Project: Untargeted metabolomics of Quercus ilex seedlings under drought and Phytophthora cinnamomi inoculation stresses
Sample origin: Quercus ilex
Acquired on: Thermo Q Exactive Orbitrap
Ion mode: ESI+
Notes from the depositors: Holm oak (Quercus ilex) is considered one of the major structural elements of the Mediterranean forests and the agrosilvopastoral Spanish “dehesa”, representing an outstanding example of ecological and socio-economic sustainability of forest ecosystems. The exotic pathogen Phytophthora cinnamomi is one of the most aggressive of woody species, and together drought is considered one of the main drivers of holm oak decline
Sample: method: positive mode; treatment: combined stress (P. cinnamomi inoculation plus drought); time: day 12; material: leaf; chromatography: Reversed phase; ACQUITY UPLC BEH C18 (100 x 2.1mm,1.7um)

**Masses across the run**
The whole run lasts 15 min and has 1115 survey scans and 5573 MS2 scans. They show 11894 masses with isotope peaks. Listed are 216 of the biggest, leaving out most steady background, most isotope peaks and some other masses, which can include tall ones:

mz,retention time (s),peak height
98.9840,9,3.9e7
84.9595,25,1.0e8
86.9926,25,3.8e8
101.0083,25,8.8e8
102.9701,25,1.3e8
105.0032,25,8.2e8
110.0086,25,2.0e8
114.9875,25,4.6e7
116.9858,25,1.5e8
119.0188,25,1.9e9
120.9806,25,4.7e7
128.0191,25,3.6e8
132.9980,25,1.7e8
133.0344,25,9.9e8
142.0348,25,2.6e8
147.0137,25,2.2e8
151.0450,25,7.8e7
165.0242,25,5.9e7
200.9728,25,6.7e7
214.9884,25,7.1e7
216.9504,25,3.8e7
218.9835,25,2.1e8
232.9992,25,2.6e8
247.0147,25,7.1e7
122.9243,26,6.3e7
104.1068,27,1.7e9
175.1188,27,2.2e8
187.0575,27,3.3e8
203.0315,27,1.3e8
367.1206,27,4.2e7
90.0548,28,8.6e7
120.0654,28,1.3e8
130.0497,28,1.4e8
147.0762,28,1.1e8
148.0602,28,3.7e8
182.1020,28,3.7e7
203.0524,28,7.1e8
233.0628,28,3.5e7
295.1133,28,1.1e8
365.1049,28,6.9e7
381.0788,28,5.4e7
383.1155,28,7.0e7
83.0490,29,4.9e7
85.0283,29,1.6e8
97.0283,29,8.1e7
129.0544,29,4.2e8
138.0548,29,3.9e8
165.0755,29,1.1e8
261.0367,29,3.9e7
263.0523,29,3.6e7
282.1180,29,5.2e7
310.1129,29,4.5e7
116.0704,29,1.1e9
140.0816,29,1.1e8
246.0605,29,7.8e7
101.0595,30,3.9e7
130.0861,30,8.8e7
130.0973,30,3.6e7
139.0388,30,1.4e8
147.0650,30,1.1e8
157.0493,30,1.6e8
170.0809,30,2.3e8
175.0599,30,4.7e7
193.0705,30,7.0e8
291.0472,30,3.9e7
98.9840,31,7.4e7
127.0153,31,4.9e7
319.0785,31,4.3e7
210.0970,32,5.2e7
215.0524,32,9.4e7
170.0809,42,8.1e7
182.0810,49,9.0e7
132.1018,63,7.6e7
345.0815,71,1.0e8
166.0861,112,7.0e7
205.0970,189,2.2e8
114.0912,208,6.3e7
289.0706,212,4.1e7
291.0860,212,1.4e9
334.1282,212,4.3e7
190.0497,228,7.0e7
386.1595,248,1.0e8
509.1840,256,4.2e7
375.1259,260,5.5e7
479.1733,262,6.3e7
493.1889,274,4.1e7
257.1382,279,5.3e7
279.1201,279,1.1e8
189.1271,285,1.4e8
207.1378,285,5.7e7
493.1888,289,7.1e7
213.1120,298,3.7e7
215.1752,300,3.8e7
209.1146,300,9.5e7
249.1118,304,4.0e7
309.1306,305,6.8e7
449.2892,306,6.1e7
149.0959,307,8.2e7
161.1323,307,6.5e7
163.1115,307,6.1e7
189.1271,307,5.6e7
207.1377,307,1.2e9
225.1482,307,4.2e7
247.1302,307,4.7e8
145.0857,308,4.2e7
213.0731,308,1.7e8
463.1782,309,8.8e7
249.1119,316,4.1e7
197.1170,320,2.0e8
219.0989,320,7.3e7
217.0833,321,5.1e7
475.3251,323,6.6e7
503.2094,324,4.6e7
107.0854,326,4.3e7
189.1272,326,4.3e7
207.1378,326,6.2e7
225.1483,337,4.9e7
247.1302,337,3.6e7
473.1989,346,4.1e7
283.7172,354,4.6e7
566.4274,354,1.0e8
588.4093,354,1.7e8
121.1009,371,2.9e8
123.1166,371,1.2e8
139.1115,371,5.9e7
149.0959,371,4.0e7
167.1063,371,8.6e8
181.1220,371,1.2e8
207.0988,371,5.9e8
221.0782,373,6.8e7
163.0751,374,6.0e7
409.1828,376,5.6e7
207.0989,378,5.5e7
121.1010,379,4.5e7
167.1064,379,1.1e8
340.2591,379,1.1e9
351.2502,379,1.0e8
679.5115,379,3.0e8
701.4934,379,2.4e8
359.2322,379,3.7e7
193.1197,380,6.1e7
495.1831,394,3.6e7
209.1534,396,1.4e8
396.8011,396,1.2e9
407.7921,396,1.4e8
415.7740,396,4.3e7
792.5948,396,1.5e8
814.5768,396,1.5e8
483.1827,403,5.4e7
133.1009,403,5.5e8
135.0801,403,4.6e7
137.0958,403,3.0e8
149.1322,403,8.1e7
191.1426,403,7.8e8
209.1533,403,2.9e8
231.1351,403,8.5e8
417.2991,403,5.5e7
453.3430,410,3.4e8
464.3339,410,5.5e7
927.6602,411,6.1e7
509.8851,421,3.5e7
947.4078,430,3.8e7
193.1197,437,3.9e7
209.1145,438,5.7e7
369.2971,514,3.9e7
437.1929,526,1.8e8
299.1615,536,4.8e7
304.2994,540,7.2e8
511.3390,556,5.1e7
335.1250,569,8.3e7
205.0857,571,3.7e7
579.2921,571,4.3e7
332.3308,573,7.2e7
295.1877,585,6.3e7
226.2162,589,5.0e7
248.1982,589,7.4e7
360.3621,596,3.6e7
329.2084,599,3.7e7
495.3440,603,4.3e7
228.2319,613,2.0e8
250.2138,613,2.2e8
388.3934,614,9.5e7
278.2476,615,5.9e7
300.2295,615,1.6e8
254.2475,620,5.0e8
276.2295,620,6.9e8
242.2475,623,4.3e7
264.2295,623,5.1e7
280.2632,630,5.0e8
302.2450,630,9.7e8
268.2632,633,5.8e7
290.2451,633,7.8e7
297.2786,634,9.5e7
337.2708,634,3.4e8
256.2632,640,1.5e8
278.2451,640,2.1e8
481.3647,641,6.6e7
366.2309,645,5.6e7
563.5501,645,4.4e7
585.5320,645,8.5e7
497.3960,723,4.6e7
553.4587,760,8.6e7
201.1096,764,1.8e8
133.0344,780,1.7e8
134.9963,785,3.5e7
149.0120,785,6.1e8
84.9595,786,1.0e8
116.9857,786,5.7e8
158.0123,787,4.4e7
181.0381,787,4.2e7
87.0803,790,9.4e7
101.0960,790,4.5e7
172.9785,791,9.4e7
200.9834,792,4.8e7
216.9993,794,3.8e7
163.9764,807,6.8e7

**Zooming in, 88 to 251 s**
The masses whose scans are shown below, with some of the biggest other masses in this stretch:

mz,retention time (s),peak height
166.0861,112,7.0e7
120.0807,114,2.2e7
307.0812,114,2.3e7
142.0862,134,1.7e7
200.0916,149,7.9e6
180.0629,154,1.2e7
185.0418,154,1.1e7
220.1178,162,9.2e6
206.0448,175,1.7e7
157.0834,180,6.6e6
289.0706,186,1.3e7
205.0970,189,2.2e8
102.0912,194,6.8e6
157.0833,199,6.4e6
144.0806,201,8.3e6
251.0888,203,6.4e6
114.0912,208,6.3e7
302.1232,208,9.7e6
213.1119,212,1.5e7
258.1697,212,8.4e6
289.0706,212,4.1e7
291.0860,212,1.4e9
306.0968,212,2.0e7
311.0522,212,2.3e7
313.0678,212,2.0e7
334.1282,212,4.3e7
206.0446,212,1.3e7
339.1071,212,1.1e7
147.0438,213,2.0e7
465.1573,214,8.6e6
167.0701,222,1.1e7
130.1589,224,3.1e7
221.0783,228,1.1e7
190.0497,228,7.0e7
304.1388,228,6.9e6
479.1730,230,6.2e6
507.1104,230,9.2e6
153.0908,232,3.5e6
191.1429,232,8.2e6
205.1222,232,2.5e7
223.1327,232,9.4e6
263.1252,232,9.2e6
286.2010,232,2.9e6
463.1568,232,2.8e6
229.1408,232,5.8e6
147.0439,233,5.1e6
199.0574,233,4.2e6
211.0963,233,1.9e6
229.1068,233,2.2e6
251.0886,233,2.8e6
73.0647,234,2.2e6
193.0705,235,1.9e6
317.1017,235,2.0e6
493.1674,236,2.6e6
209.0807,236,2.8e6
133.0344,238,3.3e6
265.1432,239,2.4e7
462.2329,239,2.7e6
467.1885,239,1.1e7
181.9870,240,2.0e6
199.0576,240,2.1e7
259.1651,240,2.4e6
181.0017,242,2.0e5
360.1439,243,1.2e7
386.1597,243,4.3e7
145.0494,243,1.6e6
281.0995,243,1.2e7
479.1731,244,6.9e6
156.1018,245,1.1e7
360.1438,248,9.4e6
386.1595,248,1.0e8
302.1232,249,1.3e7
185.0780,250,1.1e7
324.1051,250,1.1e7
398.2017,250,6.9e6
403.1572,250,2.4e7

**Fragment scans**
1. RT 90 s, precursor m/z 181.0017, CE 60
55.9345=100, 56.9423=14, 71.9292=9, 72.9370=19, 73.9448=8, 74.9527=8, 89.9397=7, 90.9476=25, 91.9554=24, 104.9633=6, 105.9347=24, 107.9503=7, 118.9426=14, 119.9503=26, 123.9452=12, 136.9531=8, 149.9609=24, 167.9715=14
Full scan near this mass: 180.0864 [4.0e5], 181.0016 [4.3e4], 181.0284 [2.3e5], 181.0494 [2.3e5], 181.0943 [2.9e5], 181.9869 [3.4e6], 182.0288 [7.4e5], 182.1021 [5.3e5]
Likely inorganic or metal-containing ion. (p = 0.80) The spectrum may be mixed.

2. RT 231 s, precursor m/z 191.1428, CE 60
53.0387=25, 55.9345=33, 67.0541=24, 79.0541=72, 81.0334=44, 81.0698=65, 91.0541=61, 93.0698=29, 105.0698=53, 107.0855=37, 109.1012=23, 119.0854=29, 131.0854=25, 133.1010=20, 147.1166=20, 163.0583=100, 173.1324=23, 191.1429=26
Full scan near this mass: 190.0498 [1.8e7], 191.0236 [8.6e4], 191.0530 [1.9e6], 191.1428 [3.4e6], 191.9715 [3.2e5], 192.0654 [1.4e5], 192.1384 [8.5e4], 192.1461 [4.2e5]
The ion is C13H19O+. (p = 0.99).
Assigned peaks: 53.0387 = C4H5+; 67.0541 = C5H7+; 79.0541 = C6H7+; 81.0334 = C5H5O+; 81.0698 = C6H9+; 91.0541 = C7H7+; 93.0698 = C7H9+ (loss of C6H10O); 105.0698 = C8H9+ (loss of C5H10O); 107.0855 = C8H11+ (loss of C5H8O); 109.1012 = C8H13+ (loss of C5H6O); 119.0854 = C9H11+ (loss of C4H8O); 131.0854 = C10H11+ (loss of C3H8O); 133.1010 = C10H13+ (loss of C3H6O); 147.1166 = C11H15+ (loss of C2H4O); 173.1324 = C13H17+ (loss of H2O); 191.1429 = precursor

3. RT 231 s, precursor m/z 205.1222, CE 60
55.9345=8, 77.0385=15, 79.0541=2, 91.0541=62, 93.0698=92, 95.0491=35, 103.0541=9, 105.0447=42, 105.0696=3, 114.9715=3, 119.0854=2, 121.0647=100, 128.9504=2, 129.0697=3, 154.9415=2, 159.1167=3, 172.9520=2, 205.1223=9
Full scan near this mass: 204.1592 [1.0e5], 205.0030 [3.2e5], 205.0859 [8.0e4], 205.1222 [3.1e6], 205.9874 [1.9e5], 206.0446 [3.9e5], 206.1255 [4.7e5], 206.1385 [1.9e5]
The ion is C13H17O2+. (p = 1.00).
Assigned peaks: 77.0385 = C6H5+; 91.0541 = C7H7+; 93.0698 = C7H9+; 95.0491 = C6H7O+; 103.0541 = C8H7+; 121.0647 = C8H9O+ (loss of C5H8O); 205.1223 = precursor

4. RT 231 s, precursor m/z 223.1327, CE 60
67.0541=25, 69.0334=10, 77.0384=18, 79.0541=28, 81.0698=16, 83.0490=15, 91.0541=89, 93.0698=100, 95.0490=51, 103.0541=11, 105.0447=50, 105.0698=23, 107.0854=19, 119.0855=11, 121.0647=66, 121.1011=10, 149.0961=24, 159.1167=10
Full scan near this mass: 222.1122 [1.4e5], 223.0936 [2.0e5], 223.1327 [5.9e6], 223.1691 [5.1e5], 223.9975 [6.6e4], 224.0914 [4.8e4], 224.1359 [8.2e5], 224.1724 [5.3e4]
The ion is C13H19O3+. (p = 1.00).
Assigned peaks: 67.0541 = C5H7+; 69.0334 = C4H5O+; 77.0384 = C6H5+; 79.0541 = C6H7+; 81.0698 = C6H9+; 83.0490 = C5H7O+; 91.0541 = C7H7+; 93.0698 = C7H9+; 95.0490 = C6H7O+; 103.0541 = C8H7+; 105.0698 = C8H9+; 107.0854 = C8H11+; 119.0855 = C9H11+; 121.0647 = C8H9O+; 121.1011 = C9H13+; 149.0961 = C10H13O+ (loss of C3H6O2); 159.1167 = C12H15+ (loss of CH2O2 + H2O)

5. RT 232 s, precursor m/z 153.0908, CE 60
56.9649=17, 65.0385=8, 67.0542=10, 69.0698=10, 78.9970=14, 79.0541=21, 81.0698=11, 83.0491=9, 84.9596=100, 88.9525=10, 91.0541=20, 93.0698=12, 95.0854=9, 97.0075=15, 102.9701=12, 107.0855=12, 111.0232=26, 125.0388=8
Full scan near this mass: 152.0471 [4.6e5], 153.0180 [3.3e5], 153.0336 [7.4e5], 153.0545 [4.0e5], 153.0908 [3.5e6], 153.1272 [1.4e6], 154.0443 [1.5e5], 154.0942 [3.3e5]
The ion is C9H13O2+. Some main peaks are unassigned, so the spectrum may be mixed.

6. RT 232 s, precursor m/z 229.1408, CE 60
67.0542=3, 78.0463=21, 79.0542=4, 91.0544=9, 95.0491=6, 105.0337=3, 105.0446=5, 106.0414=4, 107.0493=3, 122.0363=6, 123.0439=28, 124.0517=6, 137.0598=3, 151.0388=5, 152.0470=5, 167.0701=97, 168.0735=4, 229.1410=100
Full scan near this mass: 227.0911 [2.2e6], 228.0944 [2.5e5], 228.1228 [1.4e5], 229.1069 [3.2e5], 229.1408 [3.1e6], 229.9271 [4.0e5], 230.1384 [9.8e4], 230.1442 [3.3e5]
Low-mass fragments fit 105.0446 C6H5N2+.

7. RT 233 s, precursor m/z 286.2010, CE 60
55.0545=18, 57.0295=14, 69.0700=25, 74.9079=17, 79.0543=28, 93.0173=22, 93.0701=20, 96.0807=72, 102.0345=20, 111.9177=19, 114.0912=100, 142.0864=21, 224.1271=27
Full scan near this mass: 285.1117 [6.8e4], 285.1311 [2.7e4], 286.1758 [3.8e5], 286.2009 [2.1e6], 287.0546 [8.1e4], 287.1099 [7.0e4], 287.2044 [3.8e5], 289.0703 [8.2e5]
The ion is C15H28NO4+. (p = 0.94).
Assigned peaks: 55.0545 = C4H7+; 69.0700 = C5H9+; 79.0543 = C6H7+; 93.0173 = C2H5O4+; 93.0701 = C7H9+; 96.0807 = C6H10N+; 102.0345 = C7H4N+; 114.0912 = C6H12NO+; 142.0864 = C7H12NO2+; 224.1271 = C12H18NO3+

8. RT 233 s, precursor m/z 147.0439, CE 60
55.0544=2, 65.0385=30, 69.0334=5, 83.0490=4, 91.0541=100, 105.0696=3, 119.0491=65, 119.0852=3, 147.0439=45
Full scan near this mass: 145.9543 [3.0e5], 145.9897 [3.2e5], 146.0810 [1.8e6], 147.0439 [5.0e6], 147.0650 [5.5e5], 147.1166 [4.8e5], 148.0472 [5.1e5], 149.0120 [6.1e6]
The ion is C9H7O2+. (p = 1.00).
Assigned peaks: 65.0385 = C5H5+ (loss of C4H2O2); 91.0541 = C7H7+ (loss of C2O2); 119.0491 = C8H7O+ (loss of CO); 147.0439 = precursor

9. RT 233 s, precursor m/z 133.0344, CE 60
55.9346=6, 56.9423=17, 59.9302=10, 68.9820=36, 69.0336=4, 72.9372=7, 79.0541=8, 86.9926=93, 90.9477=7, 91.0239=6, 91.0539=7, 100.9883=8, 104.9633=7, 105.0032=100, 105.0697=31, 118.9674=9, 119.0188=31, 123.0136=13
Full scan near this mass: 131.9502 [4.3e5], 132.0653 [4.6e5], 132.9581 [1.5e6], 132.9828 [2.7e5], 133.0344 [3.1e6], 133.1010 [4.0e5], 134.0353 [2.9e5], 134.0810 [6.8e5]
Reads as magnesium adduct ion (MgC3H9O4+). (p = 0.97)

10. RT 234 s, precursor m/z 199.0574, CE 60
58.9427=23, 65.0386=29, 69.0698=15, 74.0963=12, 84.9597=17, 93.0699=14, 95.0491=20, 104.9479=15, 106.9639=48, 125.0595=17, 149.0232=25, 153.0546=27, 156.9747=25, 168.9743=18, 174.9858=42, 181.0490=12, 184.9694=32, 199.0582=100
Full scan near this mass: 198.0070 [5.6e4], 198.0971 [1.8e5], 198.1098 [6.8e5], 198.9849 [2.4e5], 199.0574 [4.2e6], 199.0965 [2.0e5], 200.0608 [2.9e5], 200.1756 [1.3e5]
Best ion formula, uncertain: C7H12NaO5+. This scan alone may not settle the call. Some main peaks are unassigned, so the spectrum may be mixed.

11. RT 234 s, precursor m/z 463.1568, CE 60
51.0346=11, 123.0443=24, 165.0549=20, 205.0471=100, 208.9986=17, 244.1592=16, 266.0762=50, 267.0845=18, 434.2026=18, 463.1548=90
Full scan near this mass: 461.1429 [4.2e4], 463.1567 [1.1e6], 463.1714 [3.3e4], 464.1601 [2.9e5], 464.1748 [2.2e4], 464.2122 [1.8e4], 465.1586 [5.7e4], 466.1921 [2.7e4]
[M+Na]+ of C21H28O10; best candidate, uncertain: COc1cc(C(O)C(CO)Oc2c(OC)cc(C(O)C(O)CO)cc2OC)ccc1O. (p = 0.69).
Ranked candidates for C21H28O10 [M+Na]+: COc1cc(C(O)C(CO)Oc2c(OC)cc(C(O)C(O)CO)cc2OC)ccc1O 69%; other 31%
Assigned peaks: 123.0443 = C7H7O2+; 165.0549 = C9H9O3+; 205.0471 = C9H10NaO4+; 266.0762 = C11H15NaO6+•; 267.0845 = C11H16NaO6+; 463.1548 = precursor

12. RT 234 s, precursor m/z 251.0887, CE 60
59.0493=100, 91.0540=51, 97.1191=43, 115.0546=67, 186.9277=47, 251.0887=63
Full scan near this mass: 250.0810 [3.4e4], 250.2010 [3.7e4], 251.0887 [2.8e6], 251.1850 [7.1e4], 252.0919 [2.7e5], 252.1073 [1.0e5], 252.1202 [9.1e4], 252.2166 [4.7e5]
The ion is C11H16NaO5+. This ion alone may not settle the call. (p = 0.98).
Assigned peaks: 59.0493 = C3H7O+; 91.0540 = C7H7+; 115.0546 = C9H7+; 251.0887 = precursor

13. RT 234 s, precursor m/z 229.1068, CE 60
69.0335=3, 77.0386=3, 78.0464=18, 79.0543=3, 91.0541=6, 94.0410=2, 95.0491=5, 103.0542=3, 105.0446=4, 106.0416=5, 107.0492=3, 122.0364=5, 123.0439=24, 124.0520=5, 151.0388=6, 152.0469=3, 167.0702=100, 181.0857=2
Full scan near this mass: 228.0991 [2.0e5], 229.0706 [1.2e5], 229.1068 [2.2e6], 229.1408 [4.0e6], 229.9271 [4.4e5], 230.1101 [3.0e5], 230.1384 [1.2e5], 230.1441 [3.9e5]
Ion C11H17O5+, likely [M+H]+ of C11H16O5; structure open. (p = 0.98).
Ranked candidates for C11H16O5 [M+H]+: 3-(4-hydroxy-3,5-dimethoxyphenyl)propane-1,2-diol, COc1cc(CC(O)CO)cc(OC)c1O 49%; other 51%
Assigned peaks: 78.0464 = C6H6+•; 91.0541 = C7H7+; 95.0491 = C6H7O+; 123.0439 = C7H7O2+; 151.0388 = C8H7O3+; 167.0702 = C9H11O3+ (loss of C2H6O2)

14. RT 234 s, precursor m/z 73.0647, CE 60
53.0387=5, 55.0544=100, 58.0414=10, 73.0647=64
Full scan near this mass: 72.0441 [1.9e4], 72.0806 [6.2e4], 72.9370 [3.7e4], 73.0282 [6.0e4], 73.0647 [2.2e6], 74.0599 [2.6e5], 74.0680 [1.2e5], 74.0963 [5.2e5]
Ion C4H9O+, likely [M+H]+ of C4H8O; structure open. (p = 0.95).
Ranked candidates for C4H8O [M+H]+: Butanone, CCC(C)=O 30%; 2-methylpropanal, CC(C)C=O 11%; other 59%
Assigned peaks: 55.0544 = C4H7+ (loss of H2O); 73.0647 = precursor

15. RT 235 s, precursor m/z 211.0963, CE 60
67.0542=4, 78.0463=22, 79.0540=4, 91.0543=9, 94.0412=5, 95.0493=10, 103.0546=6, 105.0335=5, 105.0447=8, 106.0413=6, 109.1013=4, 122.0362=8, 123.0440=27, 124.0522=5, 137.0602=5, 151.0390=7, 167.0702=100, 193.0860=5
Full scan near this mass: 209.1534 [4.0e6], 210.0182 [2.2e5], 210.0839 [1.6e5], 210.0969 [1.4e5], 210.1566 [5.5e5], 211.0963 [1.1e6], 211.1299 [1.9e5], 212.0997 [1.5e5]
Ion C11H15O4+, likely [M+H]+ of C11H14O4; structure open. (p = 0.83).
Assigned peaks: 78.0463 = C6H6+•; 91.0543 = C7H7+; 95.0493 = C6H7O+; 103.0546 = C8H7+; 105.0335 = C7H5O+; 123.0440 = C7H7O2+ (loss of C4H8O2); 137.0602 = C8H9O2+ (loss of C3H6O2); 151.0390 = C8H7O3+ (loss of C3H8O); 167.0702 = C9H11O3+ (loss of C2H4O); 193.0860 = C11H13O3+ (loss of H2O)

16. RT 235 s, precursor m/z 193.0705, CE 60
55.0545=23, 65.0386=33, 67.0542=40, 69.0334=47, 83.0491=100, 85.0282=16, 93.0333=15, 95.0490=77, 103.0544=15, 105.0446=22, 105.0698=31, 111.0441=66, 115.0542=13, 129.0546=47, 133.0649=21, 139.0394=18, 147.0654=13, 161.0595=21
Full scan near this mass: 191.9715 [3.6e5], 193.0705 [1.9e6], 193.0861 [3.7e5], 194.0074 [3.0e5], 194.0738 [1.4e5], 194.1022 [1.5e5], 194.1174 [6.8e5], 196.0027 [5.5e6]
Level 3: C7H12O6 | [M+H]+ | Quinic acid or isomer | O=C(O)C1(O)CC(O)C(O)C(O)C1.
Assigned peaks: 55.0545 = C4H7+; 65.0386 = C5H5+; 67.0542 = C5H7+; 69.0334 = C4H5O+; 83.0491 = C5H7O+; 85.0282 = C4H5O2+; 93.0333 = C6H5O+; 95.0490 = C6H7O+; 111.0441 = C6H7O2+; 129.0546 = C6H9O3+ (loss of CH2O2 + H2O); 139.0394 = C7H7O3+ (loss of 3 H2O)

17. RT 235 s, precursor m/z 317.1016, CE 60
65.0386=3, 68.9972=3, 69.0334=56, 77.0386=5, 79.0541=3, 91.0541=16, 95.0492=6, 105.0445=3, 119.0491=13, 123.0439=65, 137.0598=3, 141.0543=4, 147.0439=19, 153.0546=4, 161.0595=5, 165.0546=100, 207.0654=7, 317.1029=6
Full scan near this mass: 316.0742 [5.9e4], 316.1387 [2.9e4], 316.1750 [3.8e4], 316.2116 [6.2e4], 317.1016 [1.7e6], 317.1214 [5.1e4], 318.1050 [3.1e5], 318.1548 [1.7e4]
Level 3: related to the [M+H]+ ion of 3`,4,4`,5,7-Pentahydroxyflavan, Oc1cc(O)c2c(c1)OC(c1ccc(O)c(O)c1)CC2O, with +C2H2 (+26.0157 Da). Likely C17H16O6, observed as [M+H]+. Likely change: C2H2 more (two carbons and a double bond). The formula is firmer than the structure.
Assigned peaks: 65.0386 = C5H5+; 68.9972 = C3HO2+; 69.0334 = C4H5O+; 77.0386 = C6H5+; 79.0541 = C6H7+; 91.0541 = C7H7+; 95.0492 = C6H7O+; 119.0491 = C8H7O+; 123.0439 = C7H7O2+; 137.0598 = C8H9O2+; 147.0439 = C9H7O2+; 153.0546 = C8H9O3+; 161.0595 = C10H9O2+; 165.0546 = C9H9O3+; 317.1029 = precursor

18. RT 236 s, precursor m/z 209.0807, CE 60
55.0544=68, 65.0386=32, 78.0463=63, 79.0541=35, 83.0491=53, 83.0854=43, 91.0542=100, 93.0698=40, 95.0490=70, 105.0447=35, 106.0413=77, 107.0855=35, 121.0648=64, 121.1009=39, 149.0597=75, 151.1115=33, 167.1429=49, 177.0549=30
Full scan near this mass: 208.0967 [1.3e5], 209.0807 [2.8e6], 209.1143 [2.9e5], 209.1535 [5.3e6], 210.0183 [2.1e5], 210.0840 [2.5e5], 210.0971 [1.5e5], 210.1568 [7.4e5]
The ion is C11H13O4+. (p = 1.00).
Assigned peaks: 55.0544 = C4H7+; 65.0386 = C5H5+; 78.0463 = C6H6+•; 79.0541 = C6H7+; 83.0491 = C5H7O+; 91.0542 = C7H7+; 93.0698 = C7H9+; 95.0490 = C6H7O+; 106.0413 = C7H6O+•; 107.0855 = C8H11+; 121.0648 = C8H9O+ (loss of C3H4O3); 121.1009 = C9H13+ (loss of C2O4); 149.0597 = C9H9O2+ (loss of C2H4O2); 177.0549 = C10H9O3+ (loss of CH4O)

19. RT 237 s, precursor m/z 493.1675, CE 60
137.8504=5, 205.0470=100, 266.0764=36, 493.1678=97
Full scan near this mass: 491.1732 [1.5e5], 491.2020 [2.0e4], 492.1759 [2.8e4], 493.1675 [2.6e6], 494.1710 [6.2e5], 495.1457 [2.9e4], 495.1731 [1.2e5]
Best ion formula, uncertain: C22H30NaO11+. (p = 0.70).
Assigned peaks: 205.0470 = C9H10NaO4+; 266.0764 = C11H15NaO6+•; 493.1678 = precursor

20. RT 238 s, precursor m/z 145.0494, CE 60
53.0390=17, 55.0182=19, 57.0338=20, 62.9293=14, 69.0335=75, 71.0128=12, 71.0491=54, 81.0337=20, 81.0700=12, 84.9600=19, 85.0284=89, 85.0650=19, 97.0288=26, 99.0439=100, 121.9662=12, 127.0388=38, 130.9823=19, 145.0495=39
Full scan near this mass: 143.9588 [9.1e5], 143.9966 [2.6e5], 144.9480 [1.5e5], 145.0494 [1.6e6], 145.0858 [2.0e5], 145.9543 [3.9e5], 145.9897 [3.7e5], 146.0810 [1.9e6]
Level 3: related to the [M+H-H2O]+ ion of Monomethyl glutaric acid, COC(=O)CCCC(=O)O, with +O (+15.9949 Da). That gives C6H9O4+. Treat the relationship as a lead only.
Assigned peaks: 53.0390 = C4H5+ (loss of C2H4O4); 55.0182 = C3H3O+ (loss of C3H6O3); 57.0338 = C3H5O+ (loss of C3H4O3); 69.0335 = C4H5O+ (loss of C2H4O3); 71.0128 = C3H3O2+ (loss of C3H6O2); 71.0491 = C4H7O+ (loss of C2H2O3); 81.0337 = C5H5O+ (loss of CH2O2 + H2O); 85.0284 = C4H5O2+ (loss of C2H4O2); 97.0288 = C5H5O2+ (loss of CH4O2); 99.0439 = C5H7O2+ (loss of CH2O2); 127.0388 = C6H7O3+ (loss of H2O); 145.0495 = precursor

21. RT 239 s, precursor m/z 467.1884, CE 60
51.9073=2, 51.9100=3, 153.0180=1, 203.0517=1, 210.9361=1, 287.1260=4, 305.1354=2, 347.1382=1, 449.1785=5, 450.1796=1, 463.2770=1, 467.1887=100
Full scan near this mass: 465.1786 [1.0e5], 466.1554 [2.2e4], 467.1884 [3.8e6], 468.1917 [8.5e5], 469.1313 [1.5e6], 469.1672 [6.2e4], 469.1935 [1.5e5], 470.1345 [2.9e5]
Ion C21H32NaO10+, likely [M+Na]+ of C21H32O10; structure open. (p = 0.98).
Assigned peaks: 153.0180 = C7H5O4+; 203.0517 = C6H12NaO6+; 287.1260 = C15H20NaO4+; 305.1354 = C15H22NaO5+; 449.1785 = C21H30NaO9+ (loss of H2O); 467.1887 = precursor

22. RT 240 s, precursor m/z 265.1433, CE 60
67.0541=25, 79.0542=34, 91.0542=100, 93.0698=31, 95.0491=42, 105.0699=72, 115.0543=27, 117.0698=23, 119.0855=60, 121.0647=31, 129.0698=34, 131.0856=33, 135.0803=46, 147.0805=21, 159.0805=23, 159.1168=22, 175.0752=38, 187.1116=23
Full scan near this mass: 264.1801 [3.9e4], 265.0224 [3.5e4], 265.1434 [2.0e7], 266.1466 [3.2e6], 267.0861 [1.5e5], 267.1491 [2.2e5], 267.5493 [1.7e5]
The ion is C15H21O4+. (p = 1.00).
Assigned peaks: 67.0541 = C5H7+; 79.0542 = C6H7+; 91.0542 = C7H7+; 93.0698 = C7H9+; 95.0491 = C6H7O+; 105.0699 = C8H9+; 115.0543 = C9H7+; 117.0698 = C9H9+; 119.0855 = C9H11+; 121.0647 = C8H9O+; 129.0698 = C10H9+; 131.0856 = C10H11+; 135.0803 = C9H11O+; 147.0805 = C10H11O+; 159.0805 = C11H11O+; 159.1168 = C12H15+; 175.0752 = C11H11O2+ (loss of C4H10O2); 187.1116 = C13H15O+ (loss of C2H6O3)

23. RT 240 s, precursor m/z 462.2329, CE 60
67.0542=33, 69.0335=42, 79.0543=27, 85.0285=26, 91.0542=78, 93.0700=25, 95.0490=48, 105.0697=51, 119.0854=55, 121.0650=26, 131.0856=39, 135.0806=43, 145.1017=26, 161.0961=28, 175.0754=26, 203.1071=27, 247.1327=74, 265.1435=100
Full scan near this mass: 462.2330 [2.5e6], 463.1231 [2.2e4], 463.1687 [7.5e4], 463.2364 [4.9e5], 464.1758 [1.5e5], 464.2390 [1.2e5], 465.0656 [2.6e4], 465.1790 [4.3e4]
Comes out with scan 21, and the two masses fit one molecule, C21H32O10, as [M+Na]+ there and [M+NH4]+ here. The ion is then C21H36NO10+.
Assigned peaks: 67.0542 = C5H7+; 69.0335 = C4H5O+; 79.0543 = C6H7+; 85.0285 = C4H5O2+; 91.0542 = C7H7+; 93.0700 = C7H9+; 95.0490 = C6H7O+; 105.0697 = C8H9+; 119.0854 = C9H11+; 121.0650 = C8H9O+; 131.0856 = C10H11+; 135.0806 = C9H11O+; 145.1017 = C11H13+; 161.0961 = C11H13O+; 175.0754 = C11H11O2+; 203.1071 = C13H15O2+; 247.1327 = C15H19O3+; 265.1435 = C15H21O4+

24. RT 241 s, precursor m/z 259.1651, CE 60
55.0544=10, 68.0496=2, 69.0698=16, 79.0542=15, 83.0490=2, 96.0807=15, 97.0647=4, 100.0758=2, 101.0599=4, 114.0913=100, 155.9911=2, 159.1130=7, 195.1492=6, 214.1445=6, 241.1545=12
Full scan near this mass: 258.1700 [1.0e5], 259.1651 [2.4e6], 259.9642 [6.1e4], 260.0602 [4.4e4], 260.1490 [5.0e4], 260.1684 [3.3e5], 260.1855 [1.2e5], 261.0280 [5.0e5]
Ion C12H23N2O4+, likely [M+H]+ of C12H22N2O4; structure open. (p = 0.86).
Assigned peaks: 55.0544 = C4H7+; 69.0698 = C5H9+; 79.0542 = C6H7+; 96.0807 = C6H10N+; 114.0913 = C6H12NO+; 159.1130 = C7H15N2O2+; 195.1492 = C11H19N2O+ (loss of CH2O2 + H2O); 214.1445 = C11H20NO3+ (loss of CH3NO); 241.1545 = C12H21N2O3+ (loss of H2O)

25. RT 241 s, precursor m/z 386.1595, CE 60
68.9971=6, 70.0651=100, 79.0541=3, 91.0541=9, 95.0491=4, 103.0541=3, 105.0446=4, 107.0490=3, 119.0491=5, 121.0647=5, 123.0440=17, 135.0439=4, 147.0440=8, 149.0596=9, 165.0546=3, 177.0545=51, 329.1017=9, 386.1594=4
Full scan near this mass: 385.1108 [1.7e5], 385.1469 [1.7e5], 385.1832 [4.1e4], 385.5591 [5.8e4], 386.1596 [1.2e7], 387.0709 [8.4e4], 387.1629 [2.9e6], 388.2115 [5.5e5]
The ion is best explained as C21H24NO6+.
Assigned peaks: 68.9971 = C3HO2+; 70.0651 = C4H8N+; 91.0541 = C7H7+; 95.0491 = C6H7O+; 119.0491 = C8H7O+; 121.0647 = C8H9O+; 123.0440 = C7H7O2+; 147.0440 = C9H7O2+; 149.0596 = C9H9O2+; 177.0545 = C10H9O3+; 329.1017 = C18H17O6+ (loss of C3H7N); 386.1594 = precursor

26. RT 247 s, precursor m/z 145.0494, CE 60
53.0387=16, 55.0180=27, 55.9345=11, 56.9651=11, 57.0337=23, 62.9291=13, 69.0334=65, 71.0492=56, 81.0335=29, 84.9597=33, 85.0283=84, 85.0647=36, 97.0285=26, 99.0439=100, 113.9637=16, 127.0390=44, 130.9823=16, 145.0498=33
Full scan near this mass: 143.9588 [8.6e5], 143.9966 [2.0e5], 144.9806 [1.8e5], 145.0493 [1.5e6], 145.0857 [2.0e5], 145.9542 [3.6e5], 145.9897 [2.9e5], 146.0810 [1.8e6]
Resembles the [M+H-H2O]+ spectrum of Monomethyl glutaric acid (COC(=O)CCCC(=O)O, m/z 129.0546); the precursor differs by +O. Ion formula C6H9O4+. Treat the relationship as a lead only.
Assigned peaks: 53.0387 = C4H5+ (loss of C2H4O4); 55.0180 = C3H3O+ (loss of C3H6O3); 57.0337 = C3H5O+ (loss of C3H4O3); 69.0334 = C4H5O+ (loss of C2H4O3); 71.0492 = C4H7O+ (loss of C2H2O3); 81.0335 = C5H5O+ (loss of CH2O2 + H2O); 85.0283 = C4H5O2+ (loss of C2H4O2); 97.0285 = C5H5O2+ (loss of CH4O2); 99.0439 = C5H7O2+ (loss of CH2O2); 127.0390 = C6H7O3+ (loss of H2O); 145.0498 = precursor

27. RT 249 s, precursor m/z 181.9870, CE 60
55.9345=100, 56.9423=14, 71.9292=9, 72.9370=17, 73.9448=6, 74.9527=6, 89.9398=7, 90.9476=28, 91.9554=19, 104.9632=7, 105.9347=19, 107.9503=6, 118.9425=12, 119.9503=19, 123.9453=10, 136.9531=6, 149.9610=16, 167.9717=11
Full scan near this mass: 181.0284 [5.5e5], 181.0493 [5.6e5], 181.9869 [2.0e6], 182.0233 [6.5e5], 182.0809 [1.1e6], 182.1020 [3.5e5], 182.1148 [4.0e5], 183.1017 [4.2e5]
Likely inorganic or metal-containing ion. (p = 0.80) The spectrum may be mixed.

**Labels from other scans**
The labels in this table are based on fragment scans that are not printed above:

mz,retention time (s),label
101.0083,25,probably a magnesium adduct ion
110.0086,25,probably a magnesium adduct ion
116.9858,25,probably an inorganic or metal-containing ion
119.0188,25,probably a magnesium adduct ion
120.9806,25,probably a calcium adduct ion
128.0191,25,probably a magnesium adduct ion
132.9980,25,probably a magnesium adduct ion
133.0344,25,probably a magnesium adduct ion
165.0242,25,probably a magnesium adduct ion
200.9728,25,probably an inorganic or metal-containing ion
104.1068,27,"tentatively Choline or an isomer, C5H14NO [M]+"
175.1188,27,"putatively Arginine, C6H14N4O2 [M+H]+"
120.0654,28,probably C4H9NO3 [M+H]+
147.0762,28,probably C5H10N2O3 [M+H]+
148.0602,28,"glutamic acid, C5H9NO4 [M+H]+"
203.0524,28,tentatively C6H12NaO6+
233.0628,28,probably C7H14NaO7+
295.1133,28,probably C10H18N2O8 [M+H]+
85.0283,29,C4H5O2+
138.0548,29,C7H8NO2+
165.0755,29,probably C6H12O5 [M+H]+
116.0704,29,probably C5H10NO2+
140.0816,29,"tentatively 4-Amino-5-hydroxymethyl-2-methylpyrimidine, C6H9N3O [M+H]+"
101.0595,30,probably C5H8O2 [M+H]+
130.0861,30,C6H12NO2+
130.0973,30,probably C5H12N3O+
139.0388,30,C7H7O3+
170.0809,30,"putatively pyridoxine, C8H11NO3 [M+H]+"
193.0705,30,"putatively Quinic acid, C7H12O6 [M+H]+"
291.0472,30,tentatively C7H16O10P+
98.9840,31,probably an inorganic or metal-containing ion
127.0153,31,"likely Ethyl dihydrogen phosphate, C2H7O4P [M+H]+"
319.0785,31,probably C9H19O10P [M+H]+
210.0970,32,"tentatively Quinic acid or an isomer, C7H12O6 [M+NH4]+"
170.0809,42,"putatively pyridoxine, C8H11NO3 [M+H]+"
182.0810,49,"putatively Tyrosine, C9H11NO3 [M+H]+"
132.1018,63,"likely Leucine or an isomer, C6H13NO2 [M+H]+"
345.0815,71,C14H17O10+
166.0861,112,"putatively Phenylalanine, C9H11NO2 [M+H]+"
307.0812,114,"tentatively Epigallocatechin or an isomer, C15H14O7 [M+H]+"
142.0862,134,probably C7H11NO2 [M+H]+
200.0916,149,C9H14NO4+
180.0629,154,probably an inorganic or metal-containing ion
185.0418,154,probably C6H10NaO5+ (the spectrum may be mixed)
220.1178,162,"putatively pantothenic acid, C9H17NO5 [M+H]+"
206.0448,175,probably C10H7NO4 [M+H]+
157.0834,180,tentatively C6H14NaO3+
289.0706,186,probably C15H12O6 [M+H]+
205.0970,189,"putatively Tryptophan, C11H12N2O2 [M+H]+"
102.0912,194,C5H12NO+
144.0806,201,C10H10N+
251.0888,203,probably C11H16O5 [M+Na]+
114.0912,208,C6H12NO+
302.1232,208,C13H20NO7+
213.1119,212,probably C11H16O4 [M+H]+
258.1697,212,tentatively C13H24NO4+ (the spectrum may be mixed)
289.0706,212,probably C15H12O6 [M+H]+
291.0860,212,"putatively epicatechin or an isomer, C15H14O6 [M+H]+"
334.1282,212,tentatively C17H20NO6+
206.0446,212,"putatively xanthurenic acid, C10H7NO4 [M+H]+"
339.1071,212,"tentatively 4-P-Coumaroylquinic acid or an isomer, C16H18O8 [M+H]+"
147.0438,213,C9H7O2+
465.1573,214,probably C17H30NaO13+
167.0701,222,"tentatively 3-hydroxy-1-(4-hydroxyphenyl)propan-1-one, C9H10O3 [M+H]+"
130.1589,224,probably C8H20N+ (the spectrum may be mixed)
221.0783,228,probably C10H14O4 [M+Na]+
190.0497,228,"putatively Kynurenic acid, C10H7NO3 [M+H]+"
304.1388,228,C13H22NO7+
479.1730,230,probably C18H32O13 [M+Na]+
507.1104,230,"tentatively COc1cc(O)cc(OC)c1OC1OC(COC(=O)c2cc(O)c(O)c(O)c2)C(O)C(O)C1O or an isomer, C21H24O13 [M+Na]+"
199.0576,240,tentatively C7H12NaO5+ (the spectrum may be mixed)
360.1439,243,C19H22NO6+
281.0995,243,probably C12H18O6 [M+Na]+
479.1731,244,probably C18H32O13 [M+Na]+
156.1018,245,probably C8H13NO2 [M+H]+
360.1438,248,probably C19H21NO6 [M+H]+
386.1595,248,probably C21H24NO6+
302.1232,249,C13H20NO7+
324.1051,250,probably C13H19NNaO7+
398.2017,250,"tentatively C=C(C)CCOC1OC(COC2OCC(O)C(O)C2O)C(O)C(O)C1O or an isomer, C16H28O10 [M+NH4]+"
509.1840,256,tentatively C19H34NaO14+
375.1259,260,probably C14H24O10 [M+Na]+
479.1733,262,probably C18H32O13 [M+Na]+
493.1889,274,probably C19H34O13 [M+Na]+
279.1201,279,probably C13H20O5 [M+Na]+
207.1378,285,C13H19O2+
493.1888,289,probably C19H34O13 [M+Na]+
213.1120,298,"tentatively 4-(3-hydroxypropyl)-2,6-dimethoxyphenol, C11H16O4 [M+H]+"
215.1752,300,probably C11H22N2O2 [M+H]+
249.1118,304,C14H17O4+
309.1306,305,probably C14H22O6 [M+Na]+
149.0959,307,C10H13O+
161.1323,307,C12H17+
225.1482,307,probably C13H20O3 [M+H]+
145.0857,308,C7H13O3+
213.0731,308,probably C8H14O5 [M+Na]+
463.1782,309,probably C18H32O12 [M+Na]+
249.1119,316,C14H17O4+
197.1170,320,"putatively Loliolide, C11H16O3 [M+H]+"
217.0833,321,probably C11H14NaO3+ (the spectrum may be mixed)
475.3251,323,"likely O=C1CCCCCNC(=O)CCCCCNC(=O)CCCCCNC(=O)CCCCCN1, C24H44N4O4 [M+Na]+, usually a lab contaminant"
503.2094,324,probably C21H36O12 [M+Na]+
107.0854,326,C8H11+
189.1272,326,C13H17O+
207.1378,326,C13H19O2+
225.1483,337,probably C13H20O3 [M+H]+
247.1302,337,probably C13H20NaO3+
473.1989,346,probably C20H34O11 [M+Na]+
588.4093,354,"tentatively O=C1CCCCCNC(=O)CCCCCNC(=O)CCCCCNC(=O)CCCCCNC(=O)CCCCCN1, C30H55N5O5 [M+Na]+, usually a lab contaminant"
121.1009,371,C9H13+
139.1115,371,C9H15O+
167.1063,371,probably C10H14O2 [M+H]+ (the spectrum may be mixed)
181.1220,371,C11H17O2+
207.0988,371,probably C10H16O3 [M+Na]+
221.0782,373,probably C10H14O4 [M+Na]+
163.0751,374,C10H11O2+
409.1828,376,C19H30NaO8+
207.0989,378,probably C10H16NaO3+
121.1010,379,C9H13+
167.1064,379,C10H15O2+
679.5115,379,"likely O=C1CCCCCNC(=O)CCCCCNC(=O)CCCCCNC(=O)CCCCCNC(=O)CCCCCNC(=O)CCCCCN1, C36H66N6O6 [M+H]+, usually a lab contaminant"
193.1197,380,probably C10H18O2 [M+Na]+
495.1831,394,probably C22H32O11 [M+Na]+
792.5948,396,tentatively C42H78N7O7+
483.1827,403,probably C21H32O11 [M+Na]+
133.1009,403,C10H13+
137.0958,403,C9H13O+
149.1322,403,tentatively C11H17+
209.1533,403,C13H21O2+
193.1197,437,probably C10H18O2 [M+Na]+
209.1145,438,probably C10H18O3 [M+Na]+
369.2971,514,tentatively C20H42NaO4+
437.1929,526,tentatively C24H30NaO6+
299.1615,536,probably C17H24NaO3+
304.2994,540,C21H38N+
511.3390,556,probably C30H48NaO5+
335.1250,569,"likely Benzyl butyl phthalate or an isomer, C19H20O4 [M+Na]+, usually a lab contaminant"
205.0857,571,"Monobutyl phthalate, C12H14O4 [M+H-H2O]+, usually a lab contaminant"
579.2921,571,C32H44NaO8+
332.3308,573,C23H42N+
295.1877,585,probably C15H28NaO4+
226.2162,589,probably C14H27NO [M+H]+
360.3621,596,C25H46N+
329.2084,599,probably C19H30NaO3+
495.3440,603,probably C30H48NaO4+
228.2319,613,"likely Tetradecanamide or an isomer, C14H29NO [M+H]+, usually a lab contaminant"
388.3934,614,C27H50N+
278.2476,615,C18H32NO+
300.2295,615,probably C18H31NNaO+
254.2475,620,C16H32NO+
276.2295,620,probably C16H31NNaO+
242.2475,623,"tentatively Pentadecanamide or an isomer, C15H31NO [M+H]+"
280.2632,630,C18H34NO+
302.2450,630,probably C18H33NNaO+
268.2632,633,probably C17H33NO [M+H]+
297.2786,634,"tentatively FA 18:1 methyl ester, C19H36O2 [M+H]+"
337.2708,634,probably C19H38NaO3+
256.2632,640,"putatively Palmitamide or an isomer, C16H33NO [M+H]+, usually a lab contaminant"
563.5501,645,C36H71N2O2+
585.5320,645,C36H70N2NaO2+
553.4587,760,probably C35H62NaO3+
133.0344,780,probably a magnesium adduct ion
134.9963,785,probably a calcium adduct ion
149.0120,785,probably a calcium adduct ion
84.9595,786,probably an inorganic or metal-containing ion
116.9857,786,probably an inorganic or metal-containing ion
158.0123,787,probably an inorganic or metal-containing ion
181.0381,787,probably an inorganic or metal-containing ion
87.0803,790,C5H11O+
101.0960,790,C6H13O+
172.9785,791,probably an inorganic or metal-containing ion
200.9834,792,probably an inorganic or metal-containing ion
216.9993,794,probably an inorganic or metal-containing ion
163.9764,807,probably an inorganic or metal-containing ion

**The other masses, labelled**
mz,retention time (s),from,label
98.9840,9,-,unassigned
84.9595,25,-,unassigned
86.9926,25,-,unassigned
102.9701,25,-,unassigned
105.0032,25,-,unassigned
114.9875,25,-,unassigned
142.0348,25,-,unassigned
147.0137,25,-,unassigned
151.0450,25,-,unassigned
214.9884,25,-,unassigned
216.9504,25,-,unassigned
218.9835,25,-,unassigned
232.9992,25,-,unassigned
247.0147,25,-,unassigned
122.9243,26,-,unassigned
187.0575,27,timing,probably [M+Na]+ of the molecule that gives 165.0755 (C6H12O5)
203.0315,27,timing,probably [M+K]+ of the molecule that gives 165.0755 (C6H12O5)
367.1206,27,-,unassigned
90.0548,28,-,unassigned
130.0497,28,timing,probably [M+H-H2O]+ of the molecule that gives 148.0602 (glutamic acid)
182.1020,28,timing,probably [M+NH4]+ of the molecule that gives 165.0755 (C6H12O5)
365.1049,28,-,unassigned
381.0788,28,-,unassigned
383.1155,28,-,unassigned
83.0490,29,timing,probably [M+H-H2O]+ of the molecule that gives 101.0595 (C5H8O2)
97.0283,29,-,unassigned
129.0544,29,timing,probably [M+H-2H2O]+ of the molecule that gives 165.0755 (C6H12O5)
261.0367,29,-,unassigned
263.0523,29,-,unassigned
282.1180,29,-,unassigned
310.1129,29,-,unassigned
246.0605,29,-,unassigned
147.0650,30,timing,probably [M+H-H2O]+ of the molecule that gives 165.0755 (C6H12O5)
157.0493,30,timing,probably [M+H-2H2O]+ of the molecule that gives 193.0705 (putatively Quinic acid)
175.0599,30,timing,probably [M+H-H2O]+ of the molecule that gives 193.0705 (putatively Quinic acid)
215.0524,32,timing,probably [M+Na]+ of the molecule that gives 210.0970 (tentatively Quinic acid or an isomer)
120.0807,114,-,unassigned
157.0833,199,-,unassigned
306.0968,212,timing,probably [M+NH4]+ of the molecule that gives 289.0706 (C15H12O6)
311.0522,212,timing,probably [M+Na]+ of the molecule that gives 289.0706 (C15H12O6)
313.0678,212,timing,probably [M+Na]+ of the molecule that gives 291.0860 (putatively epicatechin or an isomer)
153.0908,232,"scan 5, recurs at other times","probably C9H13O2+ (the spectrum may be mixed) (perhaps background, or a peak's tail)"
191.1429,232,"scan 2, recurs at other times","C13H19O+ (perhaps background, or a peak's tail)"
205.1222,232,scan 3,C13H17O2+
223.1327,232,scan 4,C13H19O3+
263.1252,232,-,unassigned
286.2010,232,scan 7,C15H28NO4+
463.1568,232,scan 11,"tentatively COc1cc(C(O)C(CO)Oc2c(OC)cc(C(O)C(O)CO)cc2OC)ccc1O, C21H28O10 [M+Na]+"
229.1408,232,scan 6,unassigned
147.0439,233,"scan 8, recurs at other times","C9H7O2+ (perhaps background, or a peak's tail)"
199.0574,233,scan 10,tentatively C7H12NaO5+ (the spectrum may be mixed)
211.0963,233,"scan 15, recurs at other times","probably C11H14O4 [M+H]+ (perhaps background, or a peak's tail)"
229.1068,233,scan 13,probably C11H16O5 [M+H]+
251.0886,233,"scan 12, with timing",probably [M+Na]+ of the molecule that gives 229.1068 (C11H16O5)
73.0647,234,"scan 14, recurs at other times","probably C4H8O [M+H]+ (perhaps background, or a peak's tail)"
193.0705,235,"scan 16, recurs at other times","tentatively Quinic acid or an isomer, C7H12O6 [M+H]+ (perhaps background, or a peak's tail)"
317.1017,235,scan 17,probably C17H16O6 [M+H]+
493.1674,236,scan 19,tentatively C22H30NaO11+
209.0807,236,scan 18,C11H13O4+
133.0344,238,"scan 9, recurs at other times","probably a magnesium adduct ion (perhaps background, or a peak's tail)"
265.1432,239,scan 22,C15H21O4+
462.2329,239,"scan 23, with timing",probably [M+NH4]+ of the molecule that gives 467.1885 (C21H32O10)
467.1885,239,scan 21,probably C21H32O10 [M+Na]+
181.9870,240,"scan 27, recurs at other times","probably an inorganic or metal-containing ion (perhaps background, or a peak's tail)"
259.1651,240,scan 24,probably C12H22N2O4 [M+H]+
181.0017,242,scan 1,probably an inorganic or metal-containing ion
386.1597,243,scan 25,C21H24NO6+
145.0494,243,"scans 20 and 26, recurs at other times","C6H9O4+ (perhaps background, or a peak's tail)"
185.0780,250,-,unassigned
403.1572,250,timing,probably [M+Na]+ of the molecule that gives 398.2017 (tentatively C=C(C)CCOC1OC(COC2OCC(O)C(O)C2O)C(O)C(O)C1O or an isomer)
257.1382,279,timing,probably [M+H]+ of the molecule that gives 279.1201 (C13H20O5)
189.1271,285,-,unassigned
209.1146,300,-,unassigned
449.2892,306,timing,probably [2M+H]+ of the molecule that gives 225.1482 (C13H20O3)
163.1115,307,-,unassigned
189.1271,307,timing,probably [M+H-2H2O]+ of the molecule that gives 225.1482 (C13H20O3)
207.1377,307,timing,probably [M+H-H2O]+ of the molecule that gives 225.1482 (C13H20O3)
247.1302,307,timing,probably [M+Na]+ of the molecule that gives 225.1482 (C13H20O3)
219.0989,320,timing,probably [M+Na]+ of the molecule that gives 197.1170 (putatively Loliolide)
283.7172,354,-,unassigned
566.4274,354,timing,"probably [M+H]+ of the molecule that gives 588.4093 (C30H55N5O5), usually a lab contaminant"
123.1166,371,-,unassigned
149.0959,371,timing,probably [M+H-2H2O]+ of the molecule that gives 207.0988 (C10H16O3)
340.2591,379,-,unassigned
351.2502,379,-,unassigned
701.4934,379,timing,"probably [M+Na]+ of the molecule that gives 679.5115 (C36H66N6O6), usually a lab contaminant"
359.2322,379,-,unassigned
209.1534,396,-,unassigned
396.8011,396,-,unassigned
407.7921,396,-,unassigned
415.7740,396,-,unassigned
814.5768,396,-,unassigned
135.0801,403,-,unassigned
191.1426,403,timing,probably [M+H-H2O]+ of the molecule that gives 209.1533 (C13H20O2)
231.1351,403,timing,probably [M+Na]+ of the molecule that gives 209.1533 (C13H20O2)
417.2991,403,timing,probably [2M+H]+ of the molecule that gives 209.1533 (C13H20O2)
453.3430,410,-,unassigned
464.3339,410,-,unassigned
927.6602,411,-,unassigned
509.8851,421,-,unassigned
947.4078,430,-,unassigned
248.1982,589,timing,probably [M+Na]+ of the molecule that gives 226.2162 (C14H27NO)
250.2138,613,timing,"probably [M+Na]+ of the molecule that gives 228.2319 (likely Tetradecanamide or an isomer), usually a lab contaminant"
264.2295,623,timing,probably [M+Na]+ of the molecule that gives 242.2475 (tentatively Pentadecanamide or an isomer)
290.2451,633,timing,probably [M+Na]+ of the molecule that gives 268.2632 (C17H33NO)
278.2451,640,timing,"probably [M+Na]+ of the molecule that gives 256.2632 (putatively Palmitamide or an isomer), usually a lab contaminant"
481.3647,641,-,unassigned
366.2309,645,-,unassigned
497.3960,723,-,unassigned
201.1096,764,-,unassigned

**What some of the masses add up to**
- At 28 s, 2 masses probably come from one molecule, glutamic acid (C5H9NO4): 148.0602 [M+H]+ and 130.0497 [M+H-H2O]+.
- At 29 s, 6 masses probably come from one molecule, C6H12O5: 165.0755 [M+H]+, 187.0575 [M+Na]+, 182.1020 [M+NH4]+, 203.0315 [M+K]+, 147.0650 [M+H-H2O]+ and 129.0544 [M+H-2H2O]+.
- At 30 s, 3 masses probably come from one molecule, putatively Quinic acid (C7H12O6): 193.0705 [M+H]+, 175.0599 [M+H-H2O]+ and 157.0493 [M+H-2H2O]+.
- At 30 s, 2 masses probably come from one molecule, C5H8O2: 101.0595 [M+H]+ and 83.0490 [M+H-H2O]+.
- At 32 s, 2 masses probably come from one molecule, tentatively Quinic acid or an isomer (C7H12O6): 210.0970 [M+NH4]+ and 215.0524 [M+Na]+.
- At 212 s, 2 masses probably come from one molecule, putatively epicatechin or an isomer (C15H14O6): 291.0860 [M+H]+ and 313.0678 [M+Na]+.
- At 212 s, 3 masses probably come from one molecule, C15H12O6: 289.0706 [M+H]+, 311.0522 [M+Na]+ and 306.0968 [M+NH4]+.
- At 233 s, 2 masses probably come from one molecule, C11H16O5: 229.1068 [M+H]+ and 251.0886 [M+Na]+.
- At 239 s, 2 masses probably come from one molecule, C21H32O10: 467.1885 [M+Na]+ and 462.2329 [M+NH4]+.
- At 250 s, 2 masses probably come from one molecule, tentatively C=C(C)CCOC1OC(COC2OCC(O)C(O)C2O)C(O)C(O)C1O or an isomer (C16H28O10): 398.2017 [M+NH4]+ and 403.1572 [M+Na]+.
- At 279 s, 2 masses probably come from one molecule, C13H20O5: 279.1201 [M+Na]+ and 257.1382 [M+H]+.
- At 307 s, 5 masses probably come from one molecule, C13H20O3: 225.1482 [M+H]+, 247.1302 [M+Na]+, 207.1377 [M+H-H2O]+, 189.1271 [M+H-2H2O]+ and 449.2892 [2M+H]+.
- At 320 s, 2 masses probably come from one molecule, putatively Loliolide (C11H16O3): 197.1170 [M+H]+ and 219.0989 [M+Na]+.
- At 354 s, 2 masses probably come from one molecule, tentatively O=C1CCCCCNC(=O)CCCCCNC(=O)CCCCCNC(=O)CCCCCNC(=O)CCCCCN1 (C30H55N5O5), usually a lab contaminant: 588.4093 [M+Na]+ and 566.4274 [M+H]+.
- At 371 s, 2 masses probably come from one molecule, C10H16O3: 207.0988 [M+Na]+ and 149.0959 [M+H-2H2O]+.
- At 379 s, 2 masses probably come from one molecule, likely O=C1CCCCCNC(=O)CCCCCNC(=O)CCCCCNC(=O)CCCCCNC(=O)CCCCCNC(=O)CCCCCN1 (C36H66N6O6), usually a lab contaminant: 679.5115 [M+H]+ and 701.4934 [M+Na]+.
- At 403 s, 4 masses probably come from one molecule, C13H20O2: 209.1533 [M+H]+, 231.1351 [M+Na]+, 191.1426 [M+H-H2O]+ and 417.2991 [2M+H]+.
- At 589 s, 2 masses probably come from one molecule, C14H27NO: 226.2162 [M+H]+ and 248.1982 [M+Na]+.
- At 613 s, 2 masses probably come from one molecule, likely Tetradecanamide or an isomer (C14H29NO), usually a lab contaminant: 228.2319 [M+H]+ and 250.2138 [M+Na]+.
- At 623 s, 2 masses probably come from one molecule, tentatively Pentadecanamide or an isomer (C15H31NO): 242.2475 [M+H]+ and 264.2295 [M+Na]+.
- At 633 s, 2 masses probably come from one molecule, C17H33NO: 268.2632 [M+H]+ and 290.2451 [M+Na]+.
- At 640 s, 2 masses probably come from one molecule, putatively Palmitamide or an isomer (C16H33NO), usually a lab contaminant: 256.2632 [M+H]+ and 278.2451 [M+Na]+.